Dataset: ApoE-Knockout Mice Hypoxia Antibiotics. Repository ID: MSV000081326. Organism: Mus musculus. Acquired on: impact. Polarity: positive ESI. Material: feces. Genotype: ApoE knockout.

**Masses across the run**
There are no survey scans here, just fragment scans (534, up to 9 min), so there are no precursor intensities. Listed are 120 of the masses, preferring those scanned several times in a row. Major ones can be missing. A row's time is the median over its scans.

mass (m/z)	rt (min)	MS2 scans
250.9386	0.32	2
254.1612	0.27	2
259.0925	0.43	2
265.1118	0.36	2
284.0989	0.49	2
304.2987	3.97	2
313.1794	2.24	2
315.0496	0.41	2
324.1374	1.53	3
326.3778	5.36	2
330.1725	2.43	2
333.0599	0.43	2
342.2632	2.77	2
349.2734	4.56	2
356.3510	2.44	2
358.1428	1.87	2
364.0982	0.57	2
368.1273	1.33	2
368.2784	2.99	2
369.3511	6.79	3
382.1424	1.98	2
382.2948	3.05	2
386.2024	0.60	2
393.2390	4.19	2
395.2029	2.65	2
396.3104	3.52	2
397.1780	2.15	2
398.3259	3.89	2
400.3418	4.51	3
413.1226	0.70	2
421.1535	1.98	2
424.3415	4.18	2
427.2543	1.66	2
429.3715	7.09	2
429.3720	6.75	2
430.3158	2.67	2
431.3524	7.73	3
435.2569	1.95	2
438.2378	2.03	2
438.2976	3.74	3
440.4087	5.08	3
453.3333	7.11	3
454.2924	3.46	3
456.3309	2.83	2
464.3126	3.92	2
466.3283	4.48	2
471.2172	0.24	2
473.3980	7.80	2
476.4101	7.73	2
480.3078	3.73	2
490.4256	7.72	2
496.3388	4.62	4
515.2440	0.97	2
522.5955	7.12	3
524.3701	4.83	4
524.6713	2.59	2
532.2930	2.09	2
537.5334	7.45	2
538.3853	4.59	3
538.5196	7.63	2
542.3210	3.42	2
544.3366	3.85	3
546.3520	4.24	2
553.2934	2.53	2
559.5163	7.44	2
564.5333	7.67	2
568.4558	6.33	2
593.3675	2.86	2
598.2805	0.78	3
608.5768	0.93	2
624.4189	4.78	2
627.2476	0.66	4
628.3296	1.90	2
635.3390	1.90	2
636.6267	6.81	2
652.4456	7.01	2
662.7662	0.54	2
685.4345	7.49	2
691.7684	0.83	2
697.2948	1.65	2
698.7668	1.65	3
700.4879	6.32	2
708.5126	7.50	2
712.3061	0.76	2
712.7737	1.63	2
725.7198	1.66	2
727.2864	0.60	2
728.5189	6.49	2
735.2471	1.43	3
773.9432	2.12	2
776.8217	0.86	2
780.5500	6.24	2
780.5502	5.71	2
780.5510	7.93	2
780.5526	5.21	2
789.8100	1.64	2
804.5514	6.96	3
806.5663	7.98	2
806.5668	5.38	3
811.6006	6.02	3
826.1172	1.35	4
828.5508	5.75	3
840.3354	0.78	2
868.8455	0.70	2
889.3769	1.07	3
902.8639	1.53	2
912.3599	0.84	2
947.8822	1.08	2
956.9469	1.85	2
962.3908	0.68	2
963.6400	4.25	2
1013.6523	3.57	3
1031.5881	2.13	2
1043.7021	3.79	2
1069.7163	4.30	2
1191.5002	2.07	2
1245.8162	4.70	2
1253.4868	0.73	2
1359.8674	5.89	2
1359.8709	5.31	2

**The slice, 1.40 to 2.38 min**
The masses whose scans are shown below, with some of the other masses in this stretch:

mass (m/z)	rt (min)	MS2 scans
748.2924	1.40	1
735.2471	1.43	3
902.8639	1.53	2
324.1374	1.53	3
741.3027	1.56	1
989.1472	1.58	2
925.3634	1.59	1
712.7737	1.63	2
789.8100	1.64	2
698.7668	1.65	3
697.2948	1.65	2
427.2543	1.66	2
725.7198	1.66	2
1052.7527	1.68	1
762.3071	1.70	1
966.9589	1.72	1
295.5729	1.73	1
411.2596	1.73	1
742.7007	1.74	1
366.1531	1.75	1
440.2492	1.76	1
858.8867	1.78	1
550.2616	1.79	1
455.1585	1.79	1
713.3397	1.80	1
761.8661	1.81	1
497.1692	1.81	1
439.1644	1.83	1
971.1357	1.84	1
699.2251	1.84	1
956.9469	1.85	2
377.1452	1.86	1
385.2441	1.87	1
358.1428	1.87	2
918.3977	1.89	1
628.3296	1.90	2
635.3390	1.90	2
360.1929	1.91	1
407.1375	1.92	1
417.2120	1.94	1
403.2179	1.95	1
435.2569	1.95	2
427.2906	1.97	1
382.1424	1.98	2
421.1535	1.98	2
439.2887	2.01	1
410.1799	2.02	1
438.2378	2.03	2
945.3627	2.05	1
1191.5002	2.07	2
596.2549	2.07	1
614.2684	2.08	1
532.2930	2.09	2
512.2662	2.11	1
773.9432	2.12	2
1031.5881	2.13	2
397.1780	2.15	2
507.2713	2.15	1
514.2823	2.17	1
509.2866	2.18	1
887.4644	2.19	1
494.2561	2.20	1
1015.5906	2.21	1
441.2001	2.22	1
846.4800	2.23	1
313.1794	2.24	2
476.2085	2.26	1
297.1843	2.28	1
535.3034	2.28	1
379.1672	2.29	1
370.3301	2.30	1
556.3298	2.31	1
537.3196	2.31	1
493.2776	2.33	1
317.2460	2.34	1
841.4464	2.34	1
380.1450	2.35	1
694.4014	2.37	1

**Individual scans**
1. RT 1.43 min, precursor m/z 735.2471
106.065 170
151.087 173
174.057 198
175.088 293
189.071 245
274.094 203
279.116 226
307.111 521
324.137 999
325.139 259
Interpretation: Ion formula probably C32H43N6O10S2+. Estimated probability 0.89. Class: Carboxylic acids and derivatives.
Annotated peaks: m/z 106.065 C7H8N+; m/z 151.087 C8H11N2O+

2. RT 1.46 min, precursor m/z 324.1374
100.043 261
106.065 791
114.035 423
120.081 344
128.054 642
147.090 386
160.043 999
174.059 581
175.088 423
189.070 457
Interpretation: Ion C15H22N3O3S+, likely [M+H]+ of C15H21N3O3S; structure open. A better scan would help confirm this. Estimated probability 0.71.
Annotated peaks: m/z 106.065 C7H8N+; m/z 120.081 C8H10N+; m/z 160.043 C6H10NO2S+ loss of C9H12N2O; m/z 174.059 C7H12NO2S+ loss of C8H10N2O
Candidates for C15H21N3O3S [M+H]+, with the chance of each: CC1(C)SC(CNC(=O)C(N)c2ccccc2)NC1C(=O)O: 0.28; CC1(C)SC(C(N)C(=O)NCc2ccccc2)NC1C(=O)O: 0.07; not listed: 0.65

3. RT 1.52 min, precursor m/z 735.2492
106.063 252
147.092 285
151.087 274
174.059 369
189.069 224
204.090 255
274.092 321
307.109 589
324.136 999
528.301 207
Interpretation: Ion formula probably C32H43N6O10S2+. A better scan would help confirm this. Estimated probability 0.81.
Annotated peaks: m/z 147.092 C9H11N2+; m/z 151.087 C8H11N2O+; m/z 174.059 C7H12NO2S+; m/z 204.090 C11H12N2O2+•

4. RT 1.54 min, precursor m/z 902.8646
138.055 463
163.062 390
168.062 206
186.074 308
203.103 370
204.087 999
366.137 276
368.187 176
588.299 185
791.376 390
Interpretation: By mass alone: 138.055 C7H8NO2+. Formula: undetermined. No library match.

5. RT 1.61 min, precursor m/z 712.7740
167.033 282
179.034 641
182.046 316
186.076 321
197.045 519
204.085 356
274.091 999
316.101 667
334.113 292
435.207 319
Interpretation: Formula: undetermined. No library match.

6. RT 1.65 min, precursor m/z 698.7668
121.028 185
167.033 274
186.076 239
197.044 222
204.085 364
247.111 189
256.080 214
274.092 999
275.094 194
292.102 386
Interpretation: Formula: undetermined. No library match.

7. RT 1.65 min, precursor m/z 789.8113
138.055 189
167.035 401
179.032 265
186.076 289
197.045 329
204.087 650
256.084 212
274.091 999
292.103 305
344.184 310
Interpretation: By mass alone: 138.055 C7H8NO2+. Formula: undetermined. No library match.

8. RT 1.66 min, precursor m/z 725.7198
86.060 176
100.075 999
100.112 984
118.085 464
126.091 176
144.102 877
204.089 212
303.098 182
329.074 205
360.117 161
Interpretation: By mass alone: 144.102 C7H14NO2+, 126.091 C7H12NO+, 118.085 C5H12NO2+, 100.112 C6H14N+, 86.060 C4H8NO+. Formula: undetermined. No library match.

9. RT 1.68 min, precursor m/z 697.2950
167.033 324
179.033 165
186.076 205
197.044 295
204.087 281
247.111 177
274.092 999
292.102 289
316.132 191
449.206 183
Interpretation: Formula candidates: C29H50N2O15P+ 0.08. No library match.

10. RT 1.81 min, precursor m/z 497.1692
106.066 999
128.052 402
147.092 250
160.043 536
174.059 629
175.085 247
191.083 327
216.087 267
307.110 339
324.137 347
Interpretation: Likely calcium adduct ion: CaC17H35N3O9S+. Estimated probability 0.57.

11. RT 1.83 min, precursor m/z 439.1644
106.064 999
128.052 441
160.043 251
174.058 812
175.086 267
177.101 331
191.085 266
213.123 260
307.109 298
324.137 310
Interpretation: Ion C19H27N4O6S+, likely [M+H]+ of C19H26N4O6S; structure open. Estimated probability 0.83. Class: Carboxylic acids and derivatives. A better scan would help confirm this.
Annotated peaks: m/z 106.064 C7H8N+; m/z 128.052 C6H10NS+; m/z 160.043 C6H10NO2S+; m/z 174.058 C7H12NO2S+; m/z 175.086 C10H11N2O+; m/z 213.123 C10H17N2O3+; m/z 307.109 C15H19N2O3S+ loss of C4H8N2O3; m/z 324.137 C15H22N3O3S+ loss of C4H5NO3

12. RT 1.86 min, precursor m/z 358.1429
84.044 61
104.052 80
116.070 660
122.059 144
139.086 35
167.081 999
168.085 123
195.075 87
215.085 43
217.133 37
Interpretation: Ion C15H24N3O5S+, likely [M+H]+ of C15H23N3O5S; structure open. Estimated probability 0.83.
Annotated peaks: m/z 84.044 C4H6NO+; m/z 104.052 C4H10NS+; m/z 116.070 C5H10NO2+; m/z 122.059 C7H8NO+; m/z 167.081 C8H11N2O2+ loss of C7H13NO3S; m/z 195.075 C9H11N2O3+ loss of C6H13NO2S; m/z 215.085 C9H15N2O2S+ loss of C6H9NO3
Candidates, with the chance of each: CSCCC(NC(=O)C1CCC(=O)N1)C(=O)N1CCCC1C(=O)O as [M+H]+ (in silico): 0.20; Glu-Met-Pro, CSCCC(NC(=O)C(N)CCC(=O)O)C(=O)N1CCCC1C(=O)O as [M+H-H2O]+: 0.04; not listed: 0.76

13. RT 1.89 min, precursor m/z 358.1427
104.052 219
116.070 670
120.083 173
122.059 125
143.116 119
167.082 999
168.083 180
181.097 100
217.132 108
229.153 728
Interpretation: Ion C15H24N3O5S+, likely [M+H]+ of C15H23N3O5S; structure open. Estimated probability 0.79.
Annotated peaks: m/z 104.052 C4H10NS+; m/z 116.070 C5H10NO2+; m/z 167.082 C8H11N2O2+ loss of C7H13NO3S; m/z 181.097 C9H13N2O2+ loss of C6H11NO3S
Candidates, with the chance of each: CSCCC(NC(=O)C1CCC(=O)N1)C(=O)N1CCCC1C(=O)O as [M+H]+ (in silico): 0.20; Glu-Met-Pro, CSCCC(NC(=O)C(N)CCC(=O)O)C(=O)N1CCCC1C(=O)O as [M+H-H2O]+: 0.04; not listed: 0.76

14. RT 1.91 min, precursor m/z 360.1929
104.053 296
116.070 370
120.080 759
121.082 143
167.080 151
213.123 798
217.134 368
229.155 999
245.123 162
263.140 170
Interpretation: Ion C19H26N3O4+, likely [M+H]+ of C19H25N3O4; structure open. A better scan would help confirm this. Estimated probability 0.72.
Annotated peaks: m/z 116.070 C5H10NO2+; m/z 213.123 C10H17N2O3+ loss of C9H9NO; m/z 217.134 C13H17N2O+ loss of C6H9NO3; m/z 229.155 C11H21N2O3+ loss of C8H5NO; m/z 263.140 C14H19N2O3+ loss of C5H7NO
Candidates for C19H25N3O4 [M+H]+, with the chance of each: Phe-Pro-Pro, NC(Cc1ccccc1)C(=O)N1CCCC1C(=O)N1CCCC1C(=O)O: 0.27; Pro-Phe-Pro, O=C(NC(Cc1ccccc1)C(=O)N1CCCC1C(=O)O)C1CCCN1: 0.07; not listed: 0.66

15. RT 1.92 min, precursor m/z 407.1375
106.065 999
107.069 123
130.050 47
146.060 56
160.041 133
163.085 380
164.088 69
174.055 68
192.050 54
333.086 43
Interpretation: Tentatively CNC(=O)NC(C(=O)NC1C(=O)N2C1SC(C)(C)C2C(=O)O)c1ccccc1 or a related isomer (C18H22N4O5S, [M+H]+). Estimated probability 0.52. Class: Peptidomimetics.
Annotated peaks: m/z 106.065 C7H8N+; m/z 130.050 C5H8NO3+; m/z 146.060 C9H8NO+; m/z 174.055 C10H8NO2+

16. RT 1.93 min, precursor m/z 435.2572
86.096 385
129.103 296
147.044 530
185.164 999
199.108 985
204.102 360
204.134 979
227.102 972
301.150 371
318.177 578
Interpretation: By mass alone: 129.103 C6H13N2O+, 86.096 C5H12N+. Possible markers: 86.096 (leucine or isoleucine immonium). Formula: undetermined. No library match.

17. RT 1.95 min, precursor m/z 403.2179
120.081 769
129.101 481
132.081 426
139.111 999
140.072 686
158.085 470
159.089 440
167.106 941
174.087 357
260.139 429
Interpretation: By mass alone: 174.087 C6H12N3O3+, 132.081 C9H10N+, 120.081 C8H10N+. Possible markers: 120.081 (phenylalanine immonium). Formula: undetermined. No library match.

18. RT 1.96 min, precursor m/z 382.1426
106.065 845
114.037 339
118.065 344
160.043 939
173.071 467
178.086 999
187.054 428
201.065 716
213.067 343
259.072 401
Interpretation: Ion C17H24N3O5S+, likely [M+H]+ of C17H23N3O5S; structure open. Estimated probability 0.80. Class: Carboxylic acids and derivatives. A better scan would help confirm this.
Annotated peaks: m/z 106.065 C7H8N+; m/z 114.037 C5H8NS+; m/z 118.065 C8H8N+; m/z 160.043 C6H10NO2S+; m/z 173.071 C10H9N2O+; m/z 178.086 C10H12NO2+; m/z 201.065 C11H9N2O2+ loss of C6H15NO3S; m/z 259.072 C13H11N2O4+

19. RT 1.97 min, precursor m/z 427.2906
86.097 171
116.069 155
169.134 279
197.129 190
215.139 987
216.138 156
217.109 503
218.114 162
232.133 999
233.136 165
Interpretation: Ion C21H39N4O5+, likely [M+H]+ of C21H38N4O5; structure open. A better scan would help confirm this. Estimated probability 0.89.
Annotated peaks: m/z 86.097 C5H12N+; m/z 169.134 C9H17N2O+; m/z 197.129 C10H17N2O2+; m/z 215.139 C10H19N2O3+; m/z 216.138 C14H18NO+; m/z 232.133 C14H18NO2+
Candidates for C21H38N4O5 [M+H]+, with the chance of each: CC(C)CC(NC(=O)C(N)C(C)C)C(=O)N1CCCC1C(=O)NC(C(=O)O)C(C)C: 0.04; CCC(C)C(NC(=O)C(N)C(C)C)C(=O)N1CCCC1C(=O)NC(C(=O)O)C(C)C (in silico): 0.03; CC(C)CC(N)C(=O)NC(C(=O)N1CCCC1C(=O)NC(C(=O)O)C(C)C)C(C)C (in silico): 0.03; not listed: 0.90

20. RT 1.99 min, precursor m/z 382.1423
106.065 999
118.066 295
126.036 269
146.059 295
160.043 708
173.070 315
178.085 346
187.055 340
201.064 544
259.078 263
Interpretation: Ion C17H24N3O5S+, likely [M+H]+ of C17H23N3O5S; structure open. Estimated probability 0.79. Class: Carboxylic acids and derivatives. A better scan would help confirm this.
Annotated peaks: m/z 106.065 C7H8N+; m/z 118.066 C8H8N+; m/z 126.036 C6H8NS+; m/z 146.059 C9H8NO+; m/z 160.043 C6H10NO2S+; m/z 173.070 C10H9N2O+; m/z 178.085 C10H12NO2+; m/z 259.078 C15H15O2S+ loss of C2H9N3O3

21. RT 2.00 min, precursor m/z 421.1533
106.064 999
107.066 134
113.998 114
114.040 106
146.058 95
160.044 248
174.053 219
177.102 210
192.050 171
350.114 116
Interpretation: Ion C19H25N4O5S+, likely [M+H]+ of C19H24N4O5S; structure open. Estimated probability 0.76.
Annotated peaks: m/z 106.064 C7H8N+; m/z 174.053 C8H6N4O+•; m/z 177.102 C10H13N2O+
Candidates for C19H24N4O5S [M+H]+, with the chance of each: CC(N)C(=O)NC(C(=O)NC1C(=O)N2C1SC(C)(C)C2C(=O)O)c1ccccc1: 0.44; not listed: 0.56

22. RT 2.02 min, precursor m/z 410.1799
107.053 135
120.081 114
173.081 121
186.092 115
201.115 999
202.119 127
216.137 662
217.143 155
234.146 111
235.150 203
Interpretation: Ion formula probably C20H28NO8+. A better scan would help confirm this. Estimated probability 0.71.
Annotated peaks: m/z 120.081 C8H10N+; m/z 173.081 C8H13O4+; m/z 201.115 C13H15NO+•; m/z 216.137 C14H18NO+ loss of C6H10O7

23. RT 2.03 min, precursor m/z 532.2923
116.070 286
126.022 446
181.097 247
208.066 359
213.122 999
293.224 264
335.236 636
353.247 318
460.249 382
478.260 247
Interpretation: Ion C26H46NO8S+, likely [M+H]+ of C26H45NO8S; structure open. Estimated probability 0.76. Class: Steroids and steroid derivatives.
Annotated peaks: m/z 116.070 C5H10NO2+; m/z 126.022 C2H8NO3S+; m/z 335.236 C24H31O+; m/z 353.247 C24H33O2+; m/z 460.249 C26H38NO4S+; m/z 478.260 C26H40NO5S+ loss of 3 H2O
Candidates for C26H45NO8S [M+H]+, with the chance of each: CC(CCC(=O)NCCS(=O)(=O)O)C1CCC2(O)C3C(O)CC4CC(O)CC(O)C4(C)C3CCC12C: 0.16; CC(CCC(=O)NCCS(=O)(=O)O)C1CCC2C3C(O)CC4C(O)C(O)CCC4(C)C3CC(O)C12C: 0.13; CCC12CCC(O)CC1C(O)C(O)C1C3CCC(C(C)CCC(=O)NCCS(=O)(=O)O)C3C(O)CC12: 0.04; not listed: 0.67

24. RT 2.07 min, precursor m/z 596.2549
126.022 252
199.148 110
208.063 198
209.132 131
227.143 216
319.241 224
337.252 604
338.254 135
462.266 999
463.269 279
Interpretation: Tentatively 3-Sulfocholyltaurine, CC(CCC(=O)NCCS(=O)(=O)O)C1CCC2C3C(O)CC4CC(OS(=O)(=O)O)CCC4(C)C3CC(O)C12C or a related isomer (C26H45NO10S2, [M+H]+). Estimated probability 0.53. Class: Steroids and steroid derivatives.
Annotated peaks: m/z 126.022 C2H8NO3S+; m/z 199.148 C15H19+; m/z 208.063 C7H14NO4S+; m/z 209.132 C16H17+; m/z 227.143 C16H19O+; m/z 319.241 C24H31+; m/z 337.252 C24H33O+
Candidates for C26H45NO10S2 [M+H]+, with the chance of each: 3-Sulfocholyltaurine, CC(CCC(=O)NCCS(=O)(=O)O)C1CCC2C3C(O)CC4CC(OS(=O)(=O)O)CCC4(C)C3CC(O)C12C: 0.40; CC(CCC(=O)NCCS(=O)(=O)O)C1CCC2C3C(OS(=O)(=O)O)CC4CC(O)CCC4(C)C3CC(O)C12C: 0.13; CC(CCC(=O)NCCS(=O)(=O)O)C1CCC2C3C(OS(=O)(=O)O)C(O)C4CC(O)CCC4(C)C3CCC12C: 0.06; not listed: 0.41

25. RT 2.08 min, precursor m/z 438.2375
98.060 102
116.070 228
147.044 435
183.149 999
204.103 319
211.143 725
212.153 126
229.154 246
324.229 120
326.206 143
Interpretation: Likely Dicoumaroyl Spermidine, O=C(C=Cc1ccc(O)cc1)NCCCCNCCCNC(=O)C=Cc1ccc(O)cc1 or a close isomer (C25H31N3O4, [M+H]+). Estimated probability 0.76.
Annotated peaks: m/z 98.060 C5H8NO+; m/z 116.070 C5H10NO2+; m/z 147.044 C9H7O2+; m/z 183.149 C10H19N2O+; m/z 211.143 C11H19N2O2+; m/z 229.154 C11H21N2O3+
Candidates for C25H31N3O4 [M+H]+, with the chance of each: Dicoumaroyl Spermidine, O=C(C=Cc1ccc(O)cc1)NCCCCNCCCNC(=O)C=Cc1ccc(O)cc1: 0.39; O=C1CC(c2ccc(O)cc2)NCCCN(C(=O)C=Cc2ccc(O)cc2)CCCCN1: 0.21; not listed: 0.40

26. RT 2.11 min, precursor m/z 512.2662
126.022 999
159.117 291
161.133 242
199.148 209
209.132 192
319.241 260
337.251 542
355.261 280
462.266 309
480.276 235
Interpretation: Ion formula probably C26H42NO7S+. Estimated probability 0.59.
Annotated peaks: m/z 126.022 C2H8NO3S+; m/z 159.117 C12H15+; m/z 161.133 C12H17+; m/z 199.148 C15H19+; m/z 209.132 C16H17+; m/z 319.241 C24H31+; m/z 337.251 C24H33O+; m/z 355.261 C24H35O2+ loss of C2H7NO5S

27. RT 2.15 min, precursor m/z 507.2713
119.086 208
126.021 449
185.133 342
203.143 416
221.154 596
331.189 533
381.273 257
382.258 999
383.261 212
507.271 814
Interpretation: Ion formula probably C23H43N2O8S+. Estimated probability 0.51.
Annotated peaks: m/z 119.086 C9H11+; m/z 126.021 C2H8NO3S+; m/z 185.133 C14H17+; m/z 203.143 C14H19O+; m/z 221.154 C14H21O2+; m/z 331.189 C20H27O4+; m/z 381.273 C21H37N2O4+ loss of C2H6O4S; m/z 382.258 C21H36NO5+ loss of C2H7NO3S; m/z 507.271 C23H43N2O8S+ precursor

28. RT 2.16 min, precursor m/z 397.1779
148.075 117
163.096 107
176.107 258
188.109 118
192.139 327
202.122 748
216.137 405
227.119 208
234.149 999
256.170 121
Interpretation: Ion formula probably C19H29N2O5S+. This ion alone may not settle the call. Estimated probability 0.60.
Annotated peaks: m/z 148.075 C9H10NO+; m/z 163.096 C7H15O4+; m/z 176.107 C11H14NO+; m/z 192.139 C12H18NO+; m/z 202.122 C13H16NO+ loss of C6H13NO4S; m/z 216.137 C14H18NO+ loss of C5H11NO4S; m/z 227.119 C14H15N2O+; m/z 234.149 C14H20NO2+ loss of C5H9NO3S; m/z 256.170 C17H22NO+ loss of C2H7NO4S

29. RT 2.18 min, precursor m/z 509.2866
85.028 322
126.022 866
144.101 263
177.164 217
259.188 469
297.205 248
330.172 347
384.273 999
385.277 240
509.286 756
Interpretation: Ion C23H45N2O8S+, likely [M+H]+ of C23H44N2O8S; structure open. Estimated probability 0.88.
Annotated peaks: m/z 85.028 C4H5O2+; m/z 126.022 C2H8NO3S+; m/z 144.101 C7H14NO2+; m/z 177.164 C13H21+; m/z 297.205 C17H29O4+; m/z 330.172 C16H28NO4S+ loss of C7H17NO4; m/z 384.273 C21H38NO5+ loss of C2H7NO3S; m/z 509.286 C23H45N2O8S+ precursor
Candidates for C23H44N2O8S [M+H]+, with the chance of each: C[N+](C)(C)CC(CC(=O)[O-])OC(=O)CCCCCCCCCCCCC(=O)NCCS(=O)(=O)O (in silico): 0.22; not listed: 0.78

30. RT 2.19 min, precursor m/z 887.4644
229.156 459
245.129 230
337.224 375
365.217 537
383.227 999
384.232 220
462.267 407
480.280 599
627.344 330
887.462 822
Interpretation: Ion C46H63N8O10+, likely [M+H]+ of C46H62N8O10; structure open. Estimated probability 0.88.
Annotated peaks: m/z 229.156 C14H19N3+•; m/z 245.129 C14H17N2O2+; m/z 337.224 C17H29N4O3+; m/z 887.462 C46H63N8O10+ precursor
Candidates for C46H62N8O10 [M+H]+, with the chance of each: CCC(C)C(NC(=O)C1CCCN1C(=O)CNC(=O)C1CCCN1C(=O)C(Cc1ccccc1)NC(=O)C1CCCN1C(=O)C(N)Cc1ccc(O)cc1)C(=O)N1CCCC1C(=O)O: 0.38; CC(C)CC(NC(=O)C1CCCN1C(=O)CNC(=O)C1CCCN1C(=O)C(Cc1ccccc1)NC(=O)C1CCCN1C(=O)C(N)Cc1ccc(O)cc1)C(=O)N1CCCC1C(=O)O (in silico): 0.03; not listed: 0.59

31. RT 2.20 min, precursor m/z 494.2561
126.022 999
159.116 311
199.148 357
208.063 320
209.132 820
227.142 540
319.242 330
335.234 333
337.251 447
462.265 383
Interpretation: Ion formula probably C26H40NO6S+. Estimated probability 0.71. Class: Steroids and steroid derivatives.
Annotated peaks: m/z 126.022 C2H8NO3S+; m/z 159.116 C12H15+; m/z 199.148 C15H19+; m/z 208.063 C7H14NO4S+; m/z 209.132 C16H17+; m/z 227.142 C16H19O+; m/z 319.242 C24H31+; m/z 337.251 C24H33O+ loss of C2H7NO5S

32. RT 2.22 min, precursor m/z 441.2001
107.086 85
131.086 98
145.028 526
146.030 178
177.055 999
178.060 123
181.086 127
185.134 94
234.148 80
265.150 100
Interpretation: Likely Diferuloyl putrescine, COc1cc(C=CC(=O)NCCCCNC(=O)C=Cc2ccc(O)c(OC)c2)ccc1O or a close isomer (C24H28N2O6, [M+H]+). Estimated probability 0.76. Class: Cinnamic acids and derivatives.
Annotated peaks: m/z 107.086 C8H11+; m/z 131.086 C10H11+; m/z 145.028 C9H5O2+; m/z 177.055 C10H9O3+; m/z 181.086 C10H13O3+; m/z 234.148 C14H20NO2+
Candidates for C24H28N2O6 [M+H]+, with the chance of each: Diferuloyl putrescine, COc1cc(C=CC(=O)NCCCCNC(=O)C=Cc2ccc(O)c(OC)c2)ccc1O: 0.39; COc1ccc(C=CC(=O)NCCCCNC(=O)C=Cc2ccc(OC)c(O)c2)cc1O: 0.08; not listed: 0.53

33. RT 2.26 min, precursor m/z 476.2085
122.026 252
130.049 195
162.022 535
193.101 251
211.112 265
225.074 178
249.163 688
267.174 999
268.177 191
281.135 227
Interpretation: Formula: undetermined. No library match.

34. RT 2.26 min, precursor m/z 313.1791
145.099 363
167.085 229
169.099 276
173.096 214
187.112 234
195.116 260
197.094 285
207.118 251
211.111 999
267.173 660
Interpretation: Ion C20H25O3+, likely [M+H]+ of C20H24O3; structure open. Estimated probability 0.86.
Annotated peaks: m/z 167.085 C13H11+ loss of C7H14O3; m/z 173.096 C12H13O+ loss of C8H12O2; m/z 187.112 C13H15O+ loss of C7H10O2; m/z 195.116 C15H15+ loss of C5H10O3; m/z 211.111 C15H15O+ loss of C5H10O2; m/z 267.173 C19H23O+ loss of CH2O2
Candidates for C20H24O3 [M+H]+, with the chance of each: CCc1c(C)ccc2c1C(=O)CC1C3(C)CCCC21COC3=O: 0.26; C=C(C)c1ccc2c(c1)C(=O)CC1C(C)(C(=O)O)CCCC21C (in silico): 0.08; CCc1c(C)ccc2c1C(=O)CC1C3(C)CCCC21OCC3=O: 0.04; not listed: 0.62

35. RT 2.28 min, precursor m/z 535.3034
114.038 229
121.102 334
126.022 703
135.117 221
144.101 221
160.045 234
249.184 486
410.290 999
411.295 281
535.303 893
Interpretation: Ion C25H47N2O8S+, likely [M+H]+ of C25H46N2O8S; structure open. Estimated probability 0.74.
Annotated peaks: m/z 114.038 C5H8NS+; m/z 126.022 C2H8NO3S+; m/z 135.117 C10H15+; m/z 144.101 C7H14NO2+; m/z 249.184 C16H25O2+; m/z 410.290 C23H40NO5+ loss of C2H7NO3S; m/z 535.303 C25H47N2O8S+ precursor
Candidates for C25H46N2O8S [M+H]+, with the chance of each: C[N+](C)(C)CC(CC(=O)[O-])OC(=O)CCCCCCCC=CCCCCCC(=O)NCCS(=O)(=O)O (in silico): 0.21; not listed: 0.79

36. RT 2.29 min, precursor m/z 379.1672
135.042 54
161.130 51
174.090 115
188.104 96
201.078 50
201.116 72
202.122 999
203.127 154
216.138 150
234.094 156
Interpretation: Ion C19H27N2O4S+, likely [M+H]+ of C19H26N2O4S; structure open. A better scan would help confirm this. Estimated probability 0.73.
Annotated peaks: m/z 202.122 C13H16NO+ loss of C6H11NO3S; m/z 216.138 C14H18NO+ loss of C5H9NO3S; m/z 234.094 C13H16NOS+ loss of C6H11NO3

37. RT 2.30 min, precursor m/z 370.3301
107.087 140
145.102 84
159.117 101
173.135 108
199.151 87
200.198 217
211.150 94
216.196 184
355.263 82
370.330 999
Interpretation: Ion formula probably C22H44NO3+. A better scan would help confirm this.

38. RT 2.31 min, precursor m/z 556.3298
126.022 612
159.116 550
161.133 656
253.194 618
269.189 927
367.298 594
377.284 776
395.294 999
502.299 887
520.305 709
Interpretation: Ion C29H50NO7S+, likely [M+H]+ of C29H49NO7S; structure open. Estimated probability 0.84. Class: Steroids and steroid derivatives.
Annotated peaks: m/z 126.022 C2H8NO3S+; m/z 159.116 C12H15+; m/z 161.133 C12H17+; m/z 253.194 C19H25+; m/z 269.189 C19H25O+; m/z 367.298 C26H39O+; m/z 377.284 C27H37O+; m/z 395.294 C27H39O2+; m/z 502.299 C29H44NO4S+ loss of 3 H2O
Candidates for C29H49NO7S [M+H]+, with the chance of each: CC(=CCCC(C)C1CCC2C3C(O)C(O)C4CC(O)CCC4(C)C3CCC12C)C(=O)NCCS(=O)(=O)O (in silico): 0.07; CC(CCCC(C)C1CCC2C3C(=O)CC4CC(O)CCC4(C)C3CC(O)C12C)C(=O)NCCS(=O)(=O)O (in silico): 0.03; not listed: 0.90

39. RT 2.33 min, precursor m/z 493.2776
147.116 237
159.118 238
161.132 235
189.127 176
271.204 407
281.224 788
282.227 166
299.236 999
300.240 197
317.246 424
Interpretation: Ion formula probably C27H41O8+. Estimated probability 0.73. Class: Steroids and steroid derivatives.
Annotated peaks: m/z 147.116 C11H15+; m/z 161.132 C12H17+; m/z 189.127 C13H17O+; m/z 271.204 C19H27O+; m/z 299.236 C21H31O+ loss of C6H10O7; m/z 317.246 C21H33O2+ loss of C6H8O6
Candidates, with the chance of each: CC(=O)C1CCC2C3CC=C4CC(OC5OC(C(=O)O)C(O)C(O)C5O)CCC4(C)C3CCC12C as [M+H]+ (in silico): 0.09; 17alpha-hydroxypregnanolone glucuronide, CC(=O)C1(O)CCC2C3CCC4CC(OC5OC(C(=O)O)C(O)C(O)C5O)CCC4(C)C3CCC21C as [M+H-H2O]+: 0.03; not listed: 0.88

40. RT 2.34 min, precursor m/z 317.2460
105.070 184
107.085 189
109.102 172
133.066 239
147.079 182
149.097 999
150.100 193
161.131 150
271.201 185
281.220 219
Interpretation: Ion formula probably C21H33O2+.

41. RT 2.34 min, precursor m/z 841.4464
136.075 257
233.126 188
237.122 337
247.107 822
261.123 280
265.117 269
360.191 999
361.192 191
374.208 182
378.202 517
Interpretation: Formula: undetermined. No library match.

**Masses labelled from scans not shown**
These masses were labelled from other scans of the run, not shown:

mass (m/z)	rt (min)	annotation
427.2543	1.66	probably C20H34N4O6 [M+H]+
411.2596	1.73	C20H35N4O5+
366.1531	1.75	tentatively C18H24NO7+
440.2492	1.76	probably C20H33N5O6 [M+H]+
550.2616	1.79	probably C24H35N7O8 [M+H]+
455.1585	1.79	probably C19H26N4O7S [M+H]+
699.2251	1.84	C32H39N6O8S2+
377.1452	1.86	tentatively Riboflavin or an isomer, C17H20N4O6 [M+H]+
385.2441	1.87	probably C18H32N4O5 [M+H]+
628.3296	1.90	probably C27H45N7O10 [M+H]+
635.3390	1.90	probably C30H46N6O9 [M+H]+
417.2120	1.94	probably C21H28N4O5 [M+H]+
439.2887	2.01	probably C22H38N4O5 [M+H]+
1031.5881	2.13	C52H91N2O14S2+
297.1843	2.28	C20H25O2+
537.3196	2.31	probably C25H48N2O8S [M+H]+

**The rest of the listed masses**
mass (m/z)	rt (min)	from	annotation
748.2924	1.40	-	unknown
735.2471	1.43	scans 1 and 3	tentatively C32H43N6O10S2+
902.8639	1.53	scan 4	unknown
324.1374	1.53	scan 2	probably C15H21N3O3S [M+H]+
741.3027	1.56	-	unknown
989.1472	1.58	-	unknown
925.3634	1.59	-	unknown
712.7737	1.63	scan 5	unknown
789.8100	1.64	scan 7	unknown
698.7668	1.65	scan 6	unknown
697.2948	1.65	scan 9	unknown
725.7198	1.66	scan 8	unknown
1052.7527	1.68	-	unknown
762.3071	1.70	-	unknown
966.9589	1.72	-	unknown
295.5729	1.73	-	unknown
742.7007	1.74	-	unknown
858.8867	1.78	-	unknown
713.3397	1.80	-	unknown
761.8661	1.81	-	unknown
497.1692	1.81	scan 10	probably a calcium adduct ion
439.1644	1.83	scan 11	probably C19H26N4O6S [M+H]+
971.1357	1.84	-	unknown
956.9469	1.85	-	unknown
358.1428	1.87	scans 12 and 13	probably C15H23N3O5S [M+H]+
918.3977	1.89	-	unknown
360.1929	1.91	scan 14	probably C19H25N3O4 [M+H]+
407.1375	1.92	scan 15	tentatively CNC(=O)NC(C(=O)NC1C(=O)N2C1SC(C)(C)C2C(=O)O)c1ccccc1 or an isomer, C18H22N4O5S [M+H]+
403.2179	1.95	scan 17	unknown
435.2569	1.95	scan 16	unknown
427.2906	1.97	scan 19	probably C21H38N4O5 [M+H]+
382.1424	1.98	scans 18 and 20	probably C17H23N3O5S [M+H]+
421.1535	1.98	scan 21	probably C19H24N4O5S [M+H]+
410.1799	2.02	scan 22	tentatively C20H28NO8+
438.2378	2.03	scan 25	likely Dicoumaroyl Spermidine or an isomer, C25H31N3O4 [M+H]+
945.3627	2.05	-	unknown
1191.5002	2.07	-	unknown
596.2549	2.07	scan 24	tentatively 3-Sulfocholyltaurine or an isomer, C26H45NO10S2 [M+H]+
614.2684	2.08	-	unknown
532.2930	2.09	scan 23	probably C26H45NO8S [M+H]+
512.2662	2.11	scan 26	tentatively C26H42NO7S+
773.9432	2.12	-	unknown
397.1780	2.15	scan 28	tentatively C19H29N2O5S+
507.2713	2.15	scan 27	tentatively C23H43N2O8S+
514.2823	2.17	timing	probably [M+H-H2O]+ of the molecule that gives 532.2930 (C26H45NO8S)
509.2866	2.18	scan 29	probably C23H44N2O8S [M+H]+
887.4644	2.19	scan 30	probably C46H62N8O10 [M+H]+
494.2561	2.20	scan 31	tentatively C26H40NO6S+
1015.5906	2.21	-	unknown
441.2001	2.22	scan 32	likely Diferuloyl putrescine or an isomer, C24H28N2O6 [M+H]+
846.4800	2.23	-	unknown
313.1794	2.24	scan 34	probably C20H24O3 [M+H]+
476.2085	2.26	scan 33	unknown
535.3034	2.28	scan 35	probably C25H46N2O8S [M+H]+
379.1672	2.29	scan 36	probably C19H26N2O4S [M+H]+
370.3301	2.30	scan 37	tentatively C22H44NO3+
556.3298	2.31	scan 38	probably C29H49NO7S [M+H]+
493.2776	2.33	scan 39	tentatively C27H41O8+
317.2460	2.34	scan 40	tentatively C21H33O2+
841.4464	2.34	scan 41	unknown
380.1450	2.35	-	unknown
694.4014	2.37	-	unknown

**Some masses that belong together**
- At 2.09 min, 2 masses probably come from one molecule, C26H45NO8S: 532.2930 [M+H]+ and 514.2823 [M+H-H2O]+.